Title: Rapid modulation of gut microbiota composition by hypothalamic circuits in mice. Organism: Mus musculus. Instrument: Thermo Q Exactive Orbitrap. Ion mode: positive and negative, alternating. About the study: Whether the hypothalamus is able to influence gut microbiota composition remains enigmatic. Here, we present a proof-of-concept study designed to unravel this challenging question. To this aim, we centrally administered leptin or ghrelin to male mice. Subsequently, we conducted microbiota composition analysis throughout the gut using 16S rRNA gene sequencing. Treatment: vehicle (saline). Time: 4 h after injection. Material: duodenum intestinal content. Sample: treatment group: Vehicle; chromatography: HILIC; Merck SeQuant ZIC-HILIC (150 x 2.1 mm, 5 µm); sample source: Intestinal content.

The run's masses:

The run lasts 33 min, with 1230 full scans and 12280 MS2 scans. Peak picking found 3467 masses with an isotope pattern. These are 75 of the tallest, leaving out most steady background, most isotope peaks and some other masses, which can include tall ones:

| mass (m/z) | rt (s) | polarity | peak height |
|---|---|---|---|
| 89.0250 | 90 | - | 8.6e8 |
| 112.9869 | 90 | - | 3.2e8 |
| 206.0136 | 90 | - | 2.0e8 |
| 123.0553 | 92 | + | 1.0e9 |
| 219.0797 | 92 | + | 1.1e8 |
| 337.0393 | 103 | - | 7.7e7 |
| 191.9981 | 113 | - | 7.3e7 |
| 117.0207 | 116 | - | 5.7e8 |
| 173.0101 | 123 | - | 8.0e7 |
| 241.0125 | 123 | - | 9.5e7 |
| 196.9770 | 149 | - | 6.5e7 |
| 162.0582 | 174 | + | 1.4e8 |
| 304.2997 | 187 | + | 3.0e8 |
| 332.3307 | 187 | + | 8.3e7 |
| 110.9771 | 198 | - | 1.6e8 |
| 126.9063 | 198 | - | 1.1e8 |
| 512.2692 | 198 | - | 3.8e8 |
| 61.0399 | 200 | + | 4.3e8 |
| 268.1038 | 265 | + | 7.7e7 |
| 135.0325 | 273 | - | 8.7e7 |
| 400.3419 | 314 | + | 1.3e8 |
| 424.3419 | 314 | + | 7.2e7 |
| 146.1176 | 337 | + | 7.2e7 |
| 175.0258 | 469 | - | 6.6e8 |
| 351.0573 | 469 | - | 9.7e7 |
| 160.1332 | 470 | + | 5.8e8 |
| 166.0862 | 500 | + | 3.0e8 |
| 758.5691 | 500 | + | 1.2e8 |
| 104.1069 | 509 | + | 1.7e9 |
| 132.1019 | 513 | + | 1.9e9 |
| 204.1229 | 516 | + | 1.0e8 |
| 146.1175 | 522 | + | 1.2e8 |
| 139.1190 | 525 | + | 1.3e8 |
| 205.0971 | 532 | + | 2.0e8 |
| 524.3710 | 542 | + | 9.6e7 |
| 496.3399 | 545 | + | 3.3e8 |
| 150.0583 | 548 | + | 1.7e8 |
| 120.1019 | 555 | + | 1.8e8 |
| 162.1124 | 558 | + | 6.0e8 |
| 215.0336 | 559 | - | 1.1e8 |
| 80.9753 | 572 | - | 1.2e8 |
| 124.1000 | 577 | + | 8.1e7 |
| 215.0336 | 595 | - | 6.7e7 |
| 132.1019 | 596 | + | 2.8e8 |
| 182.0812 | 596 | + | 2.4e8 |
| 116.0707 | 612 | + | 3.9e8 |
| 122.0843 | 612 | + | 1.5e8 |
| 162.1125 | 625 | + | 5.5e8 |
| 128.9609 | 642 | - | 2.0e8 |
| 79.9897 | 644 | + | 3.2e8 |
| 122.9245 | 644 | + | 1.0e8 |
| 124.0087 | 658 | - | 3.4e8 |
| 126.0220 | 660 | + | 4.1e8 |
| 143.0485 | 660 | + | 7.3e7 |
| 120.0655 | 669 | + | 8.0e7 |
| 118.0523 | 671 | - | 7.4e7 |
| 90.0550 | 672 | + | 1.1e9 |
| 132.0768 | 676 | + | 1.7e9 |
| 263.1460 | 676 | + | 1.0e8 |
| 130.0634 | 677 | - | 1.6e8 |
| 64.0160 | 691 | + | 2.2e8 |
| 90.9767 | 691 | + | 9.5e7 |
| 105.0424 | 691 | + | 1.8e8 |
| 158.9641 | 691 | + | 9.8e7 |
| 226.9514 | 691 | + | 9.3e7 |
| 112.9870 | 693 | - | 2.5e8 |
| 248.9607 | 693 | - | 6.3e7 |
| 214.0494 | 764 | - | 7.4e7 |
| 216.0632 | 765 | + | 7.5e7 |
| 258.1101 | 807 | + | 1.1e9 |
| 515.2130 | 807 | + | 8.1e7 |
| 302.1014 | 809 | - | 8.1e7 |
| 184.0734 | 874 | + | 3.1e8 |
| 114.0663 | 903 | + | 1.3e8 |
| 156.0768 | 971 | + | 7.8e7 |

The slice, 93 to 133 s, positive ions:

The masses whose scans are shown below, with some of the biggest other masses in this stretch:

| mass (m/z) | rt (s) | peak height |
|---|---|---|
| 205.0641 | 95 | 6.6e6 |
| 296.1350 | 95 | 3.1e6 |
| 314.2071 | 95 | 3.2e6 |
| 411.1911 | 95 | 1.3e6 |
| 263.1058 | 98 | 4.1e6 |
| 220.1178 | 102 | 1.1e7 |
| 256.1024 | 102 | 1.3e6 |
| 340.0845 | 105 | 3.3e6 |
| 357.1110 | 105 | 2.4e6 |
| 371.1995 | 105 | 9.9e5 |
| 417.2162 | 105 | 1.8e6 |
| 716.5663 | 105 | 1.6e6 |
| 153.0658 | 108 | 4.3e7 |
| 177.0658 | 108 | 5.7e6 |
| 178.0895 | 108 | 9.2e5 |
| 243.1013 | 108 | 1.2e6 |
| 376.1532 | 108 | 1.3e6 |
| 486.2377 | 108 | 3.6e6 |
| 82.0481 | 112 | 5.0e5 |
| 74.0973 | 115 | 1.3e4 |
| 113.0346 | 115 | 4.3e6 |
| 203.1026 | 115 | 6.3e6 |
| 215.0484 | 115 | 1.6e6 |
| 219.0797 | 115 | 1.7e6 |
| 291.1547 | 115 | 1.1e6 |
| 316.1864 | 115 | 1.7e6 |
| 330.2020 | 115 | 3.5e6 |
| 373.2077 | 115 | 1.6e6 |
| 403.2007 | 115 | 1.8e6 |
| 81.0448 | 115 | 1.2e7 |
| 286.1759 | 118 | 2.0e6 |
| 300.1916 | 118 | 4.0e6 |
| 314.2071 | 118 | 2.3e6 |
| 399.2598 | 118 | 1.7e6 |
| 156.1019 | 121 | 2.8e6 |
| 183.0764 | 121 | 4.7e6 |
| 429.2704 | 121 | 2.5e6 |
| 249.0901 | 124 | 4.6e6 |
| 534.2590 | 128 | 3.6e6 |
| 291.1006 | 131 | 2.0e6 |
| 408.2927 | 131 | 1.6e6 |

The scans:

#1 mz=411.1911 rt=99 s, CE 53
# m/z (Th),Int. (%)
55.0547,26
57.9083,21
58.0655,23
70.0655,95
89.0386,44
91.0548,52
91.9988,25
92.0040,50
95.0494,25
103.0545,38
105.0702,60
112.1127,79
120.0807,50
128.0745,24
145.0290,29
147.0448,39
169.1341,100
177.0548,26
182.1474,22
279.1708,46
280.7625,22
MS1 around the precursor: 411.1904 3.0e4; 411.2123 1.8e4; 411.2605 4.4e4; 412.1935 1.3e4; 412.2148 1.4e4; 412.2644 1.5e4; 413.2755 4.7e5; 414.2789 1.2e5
Likely formula C23H26N2O5 ([M+H]+, ion C23H27N2O5+). Estimated probability 0.90. Likely class: Cinnamic acids and derivatives. This scan alone may not settle the call. The spectrum may be mixed.
Structure candidates for C23H26N2O5 [M+H]+, most likely first: COc1cc(C=CC(=O)NCCCCNC(=O)C=Cc2ccc(O)cc2)ccc1O, p=40% | Coumaroyl feruloylputrescine, COc1cc(C=CC(=O)N(CCCCN)C(=O)C=Cc2ccc(O)cc2)ccc1O, p=6% | something else, p=54%

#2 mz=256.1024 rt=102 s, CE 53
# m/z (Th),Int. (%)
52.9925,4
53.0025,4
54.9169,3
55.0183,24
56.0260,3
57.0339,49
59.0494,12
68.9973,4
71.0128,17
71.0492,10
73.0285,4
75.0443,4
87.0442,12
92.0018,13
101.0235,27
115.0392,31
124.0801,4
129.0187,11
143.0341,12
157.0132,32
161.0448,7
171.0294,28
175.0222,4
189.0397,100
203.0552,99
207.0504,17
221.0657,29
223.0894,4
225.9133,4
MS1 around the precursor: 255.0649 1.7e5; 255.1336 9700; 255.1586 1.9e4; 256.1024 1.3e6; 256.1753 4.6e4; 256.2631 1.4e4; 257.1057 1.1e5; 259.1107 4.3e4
Likely formula C8H14O8 ([M+NH4]+, ion C8H18NO8+). Estimated probability 0.93.
Structure candidates for C8H14O8 [M+NH4]+, most likely first: mucic acid dimethyl ester, COC(=O)C(O)C(O)C(O)C(O)C(=O)OC, p=7% | COC1(O)C(O)C(O)OC1(CO)OC(C)=O, p=3% | something else, p=90%

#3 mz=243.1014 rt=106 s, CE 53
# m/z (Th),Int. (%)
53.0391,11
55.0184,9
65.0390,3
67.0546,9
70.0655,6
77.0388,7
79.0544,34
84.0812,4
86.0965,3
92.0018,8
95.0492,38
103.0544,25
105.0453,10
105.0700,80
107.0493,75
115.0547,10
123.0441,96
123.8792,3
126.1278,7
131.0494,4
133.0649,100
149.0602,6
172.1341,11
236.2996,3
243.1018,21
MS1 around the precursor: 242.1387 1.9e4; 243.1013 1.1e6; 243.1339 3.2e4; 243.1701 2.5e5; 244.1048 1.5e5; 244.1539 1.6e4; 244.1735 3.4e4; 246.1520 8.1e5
C15H14O3, seen as [M+H]+. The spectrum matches Equol, Oc1ccc(C2COc3cc(O)ccc3C2)cc1 (MSI level 2). (Phenylpropanoids and polyketides > Isoflavonoids)

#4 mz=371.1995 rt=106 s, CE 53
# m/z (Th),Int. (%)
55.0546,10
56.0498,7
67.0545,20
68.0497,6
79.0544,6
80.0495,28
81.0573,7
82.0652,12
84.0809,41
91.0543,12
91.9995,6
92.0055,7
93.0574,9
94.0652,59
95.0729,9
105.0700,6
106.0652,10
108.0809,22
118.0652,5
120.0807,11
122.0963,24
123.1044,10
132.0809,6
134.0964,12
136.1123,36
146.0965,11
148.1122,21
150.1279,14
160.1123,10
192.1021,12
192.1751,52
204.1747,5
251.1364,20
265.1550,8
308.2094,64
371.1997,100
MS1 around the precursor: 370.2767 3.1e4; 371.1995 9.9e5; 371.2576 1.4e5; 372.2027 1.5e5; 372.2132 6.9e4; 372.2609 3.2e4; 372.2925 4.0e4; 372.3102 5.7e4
Assigned ions: 192.1751 C13H22N+, 136.1123 C9H14N+, 122.0963 C8H12N+, 94.0652 C6H8N+, 84.0809 C5H10N+, 80.0495 C5H6N+. Best formula C18H30N2O4S as [M+H]+; not identified further.

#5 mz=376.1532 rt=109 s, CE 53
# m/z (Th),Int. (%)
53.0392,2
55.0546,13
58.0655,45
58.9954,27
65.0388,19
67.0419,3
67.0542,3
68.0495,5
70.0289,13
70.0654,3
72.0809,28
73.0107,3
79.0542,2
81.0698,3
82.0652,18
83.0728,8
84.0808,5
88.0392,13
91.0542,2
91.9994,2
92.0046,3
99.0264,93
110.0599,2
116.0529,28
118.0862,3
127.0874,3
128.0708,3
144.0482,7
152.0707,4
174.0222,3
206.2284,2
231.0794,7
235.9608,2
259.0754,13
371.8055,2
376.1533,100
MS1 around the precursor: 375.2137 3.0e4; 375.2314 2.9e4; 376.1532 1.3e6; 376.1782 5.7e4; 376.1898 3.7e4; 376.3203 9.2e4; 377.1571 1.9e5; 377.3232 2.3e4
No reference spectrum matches. Formula candidates: C15H26N3O6S+, score 0.46. By mass alone: 82.0652 C5H8N+, 72.0809 C4H10N+, 70.0289 C3H4NO+, 65.0388 C5H5+, 58.0655 C3H8N+.

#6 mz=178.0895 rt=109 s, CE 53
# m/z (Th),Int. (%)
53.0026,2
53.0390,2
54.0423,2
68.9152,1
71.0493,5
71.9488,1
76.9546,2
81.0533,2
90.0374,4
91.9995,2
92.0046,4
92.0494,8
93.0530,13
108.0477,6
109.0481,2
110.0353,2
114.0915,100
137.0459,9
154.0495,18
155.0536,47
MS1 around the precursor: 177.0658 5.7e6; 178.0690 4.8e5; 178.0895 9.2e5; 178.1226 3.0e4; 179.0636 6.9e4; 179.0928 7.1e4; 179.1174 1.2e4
Likely formula C7H15NO2S ([M+H]+, ion C7H16NO2S+). Estimated probability 0.86.

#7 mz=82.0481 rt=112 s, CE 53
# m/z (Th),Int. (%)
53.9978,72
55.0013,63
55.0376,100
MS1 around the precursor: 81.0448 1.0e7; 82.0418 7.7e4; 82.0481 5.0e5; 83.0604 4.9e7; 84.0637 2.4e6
Ion formula C4H5N2+; adduct and structure open. The selected precursor is its M+1 isotope peak.

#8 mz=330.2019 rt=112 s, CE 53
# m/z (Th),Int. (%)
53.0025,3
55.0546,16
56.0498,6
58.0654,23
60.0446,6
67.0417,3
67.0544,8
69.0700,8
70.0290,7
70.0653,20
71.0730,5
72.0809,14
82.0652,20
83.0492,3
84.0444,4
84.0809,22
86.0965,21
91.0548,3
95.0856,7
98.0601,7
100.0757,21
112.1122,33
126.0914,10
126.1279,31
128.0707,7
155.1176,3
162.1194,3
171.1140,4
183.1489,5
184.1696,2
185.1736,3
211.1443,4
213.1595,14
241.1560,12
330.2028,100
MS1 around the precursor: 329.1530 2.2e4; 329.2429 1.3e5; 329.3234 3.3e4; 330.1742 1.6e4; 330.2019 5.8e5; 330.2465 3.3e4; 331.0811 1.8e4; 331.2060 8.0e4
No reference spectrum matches. Formula candidates: C15H28N3O5+, score 0.56. The first would be C15H27N3O5 as [M+H]+. Under C15H28N3O5+: assigned ions: 126.1279 C8H16N+, 112.1122 C7H14N+, 58.0654 C3H8N+.

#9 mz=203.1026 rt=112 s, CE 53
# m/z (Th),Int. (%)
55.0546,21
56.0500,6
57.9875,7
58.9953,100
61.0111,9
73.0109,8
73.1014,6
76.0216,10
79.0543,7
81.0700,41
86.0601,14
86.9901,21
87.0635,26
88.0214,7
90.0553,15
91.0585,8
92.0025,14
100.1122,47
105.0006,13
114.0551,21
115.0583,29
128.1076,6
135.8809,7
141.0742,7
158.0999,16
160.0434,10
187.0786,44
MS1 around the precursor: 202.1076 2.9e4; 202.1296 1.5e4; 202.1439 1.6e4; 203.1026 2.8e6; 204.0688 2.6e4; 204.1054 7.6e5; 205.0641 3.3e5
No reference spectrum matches. Formula: undetermined. By mass alone: 114.0551 C5H8NO2+, 100.1122 C6H14N+, 90.0553 C3H8NO2+, 81.0700 C6H9+, 55.0546 C4H7+.

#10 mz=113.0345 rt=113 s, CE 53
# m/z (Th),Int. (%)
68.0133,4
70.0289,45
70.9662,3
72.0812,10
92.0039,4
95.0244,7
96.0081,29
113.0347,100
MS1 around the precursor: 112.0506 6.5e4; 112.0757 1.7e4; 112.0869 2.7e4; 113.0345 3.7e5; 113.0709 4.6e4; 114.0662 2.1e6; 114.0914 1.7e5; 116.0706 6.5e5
[M+H]+ of C4H4N2O2, probably Uracil, O=c1cc[nH]c(=O)[nH]1. Estimated probability 0.79. Likely class: Diazines.
Structure candidates for C4H4N2O2 [M+H]+, most likely first: Uracil, O=c1cc[nH]c(=O)[nH]1, p=79% | something else, p=21%

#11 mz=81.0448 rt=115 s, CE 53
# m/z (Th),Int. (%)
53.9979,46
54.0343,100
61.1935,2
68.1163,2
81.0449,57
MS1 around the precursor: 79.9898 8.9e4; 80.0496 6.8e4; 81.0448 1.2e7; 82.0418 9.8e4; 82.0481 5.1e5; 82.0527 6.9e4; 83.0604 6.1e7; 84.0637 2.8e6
Likely formula C4H4N2 ([M+H]+, ion C4H5N2+). Estimated probability 0.88.
Structure candidates for C4H4N2 [M+H]+, most likely first: Pyrimidine, c1cncnc1, p=29% | Pyridazine, c1ccnnc1, p=7% | Pyrazine, c1cnccn1, p=7% | something else, p=57%

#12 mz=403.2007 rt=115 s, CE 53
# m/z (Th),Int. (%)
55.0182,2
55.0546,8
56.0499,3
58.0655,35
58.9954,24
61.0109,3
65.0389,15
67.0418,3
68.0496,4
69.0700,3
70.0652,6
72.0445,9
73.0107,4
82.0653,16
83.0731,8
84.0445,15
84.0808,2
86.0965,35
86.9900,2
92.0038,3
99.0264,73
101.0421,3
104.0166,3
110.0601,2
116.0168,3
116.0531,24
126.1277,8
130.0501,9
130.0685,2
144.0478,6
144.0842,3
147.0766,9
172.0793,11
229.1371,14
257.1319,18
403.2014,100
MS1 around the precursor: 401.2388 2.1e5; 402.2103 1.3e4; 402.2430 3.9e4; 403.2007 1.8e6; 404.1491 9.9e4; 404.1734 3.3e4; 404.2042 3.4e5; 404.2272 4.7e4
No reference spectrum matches. Formula candidates: C17H31N4O5S+, score 0.68. The first would be C17H30N4O5S as [M+H]+. By mass alone: 86.0965 C5H12N+, 84.0445 C4H6NO+, 82.0653 C5H8N+, 65.0389 C5H5+, 58.0655 C3H8N+.

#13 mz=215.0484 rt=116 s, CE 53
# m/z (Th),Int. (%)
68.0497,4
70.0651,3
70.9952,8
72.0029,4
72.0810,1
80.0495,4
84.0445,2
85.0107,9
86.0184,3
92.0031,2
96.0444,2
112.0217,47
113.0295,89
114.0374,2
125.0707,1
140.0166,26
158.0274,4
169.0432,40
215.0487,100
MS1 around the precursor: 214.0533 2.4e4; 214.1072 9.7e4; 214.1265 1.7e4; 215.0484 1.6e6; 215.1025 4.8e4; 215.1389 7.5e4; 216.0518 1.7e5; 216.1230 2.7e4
Fragments: 169.0432 C7H9N2OS+, 112.0217 C5H6NS+. [M+H]+ of C8H10N2O3S, probably 2-[[2-(4-methyl-1,3-thiazol-5-yl)acetyl]amino]acetic acid, Cc1ncsc1CC(=O)NCC(=O)O. Estimated probability 0.72. Likely class: Carboxylic acids and derivatives.
Structure candidates for C8H10N2O3S [M+H]+, most likely first: 2-[[2-(4-methyl-1,3-thiazol-5-yl)acetyl]amino]acetic acid, Cc1ncsc1CC(=O)NCC(=O)O, p=72% | something else, p=28%

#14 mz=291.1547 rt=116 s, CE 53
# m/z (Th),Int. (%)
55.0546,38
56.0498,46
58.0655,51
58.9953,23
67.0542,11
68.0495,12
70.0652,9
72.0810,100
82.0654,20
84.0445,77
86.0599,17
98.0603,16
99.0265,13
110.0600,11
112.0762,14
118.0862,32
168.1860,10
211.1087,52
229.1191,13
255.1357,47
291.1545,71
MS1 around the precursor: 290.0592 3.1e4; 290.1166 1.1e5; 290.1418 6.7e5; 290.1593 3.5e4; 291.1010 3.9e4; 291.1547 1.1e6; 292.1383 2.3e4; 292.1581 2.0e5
Tentative composition C12H23N2O6+. Estimated probability 0.54.

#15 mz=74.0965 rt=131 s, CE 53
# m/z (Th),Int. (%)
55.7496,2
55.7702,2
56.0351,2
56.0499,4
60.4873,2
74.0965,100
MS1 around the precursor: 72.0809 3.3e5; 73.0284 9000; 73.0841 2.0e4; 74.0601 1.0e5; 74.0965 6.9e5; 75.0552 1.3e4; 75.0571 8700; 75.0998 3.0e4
Tentative composition C4H12N+. This scan alone may not settle the call.

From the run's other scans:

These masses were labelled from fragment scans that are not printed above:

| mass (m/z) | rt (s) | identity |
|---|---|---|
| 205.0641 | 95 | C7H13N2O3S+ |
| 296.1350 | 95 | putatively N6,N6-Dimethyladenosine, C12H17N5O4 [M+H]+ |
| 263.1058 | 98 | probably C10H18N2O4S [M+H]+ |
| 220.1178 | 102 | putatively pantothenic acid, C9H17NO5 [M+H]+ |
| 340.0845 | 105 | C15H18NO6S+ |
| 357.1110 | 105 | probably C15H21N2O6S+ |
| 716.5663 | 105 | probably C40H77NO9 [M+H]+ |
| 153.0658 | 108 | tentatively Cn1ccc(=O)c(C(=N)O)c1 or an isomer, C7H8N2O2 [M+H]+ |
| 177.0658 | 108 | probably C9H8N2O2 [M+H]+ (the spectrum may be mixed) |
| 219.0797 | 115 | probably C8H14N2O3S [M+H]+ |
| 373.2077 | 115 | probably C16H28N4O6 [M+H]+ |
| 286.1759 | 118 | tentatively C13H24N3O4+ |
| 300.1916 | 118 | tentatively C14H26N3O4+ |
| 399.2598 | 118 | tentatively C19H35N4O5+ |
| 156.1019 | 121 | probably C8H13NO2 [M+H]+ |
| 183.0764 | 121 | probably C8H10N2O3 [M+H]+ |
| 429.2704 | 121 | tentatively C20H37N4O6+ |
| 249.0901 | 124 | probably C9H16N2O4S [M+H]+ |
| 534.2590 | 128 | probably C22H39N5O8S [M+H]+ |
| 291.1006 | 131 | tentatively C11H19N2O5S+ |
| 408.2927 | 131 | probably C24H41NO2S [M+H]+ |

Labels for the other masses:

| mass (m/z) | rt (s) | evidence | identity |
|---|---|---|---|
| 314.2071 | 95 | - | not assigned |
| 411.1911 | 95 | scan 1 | probably C23H26N2O5 [M+H]+ (the spectrum may be mixed) |
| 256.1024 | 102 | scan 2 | probably C8H14O8 [M+NH4]+ |
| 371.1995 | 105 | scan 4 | probably C18H30N2O4S [M+H]+ |
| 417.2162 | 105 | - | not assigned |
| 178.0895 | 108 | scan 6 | probably C7H15NO2S [M+H]+ |
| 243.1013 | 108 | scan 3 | putatively Equol, C15H14O3 [M+H]+ |
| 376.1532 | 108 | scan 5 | not assigned |
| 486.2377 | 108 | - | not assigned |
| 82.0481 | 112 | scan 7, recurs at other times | perhaps an isotope peak of C4H5N2+ (perhaps background, or a peak's tail) |
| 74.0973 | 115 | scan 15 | tentatively C4H12N+ |
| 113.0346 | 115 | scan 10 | likely Uracil, C4H4N2O2 [M+H]+ |
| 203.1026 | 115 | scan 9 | not assigned |
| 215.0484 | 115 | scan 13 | likely 2-[[2-(4-methyl-1,3-thiazol-5-yl)acetyl]amino]acetic acid, C8H10N2O3S [M+H]+ |
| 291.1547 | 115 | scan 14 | tentatively C12H23N2O6+ |
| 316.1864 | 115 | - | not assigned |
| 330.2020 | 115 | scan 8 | not assigned |
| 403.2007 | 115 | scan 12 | not assigned |
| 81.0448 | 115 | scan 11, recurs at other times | probably C4H4N2 [M+H]+ (perhaps background, or a peak's tail) |
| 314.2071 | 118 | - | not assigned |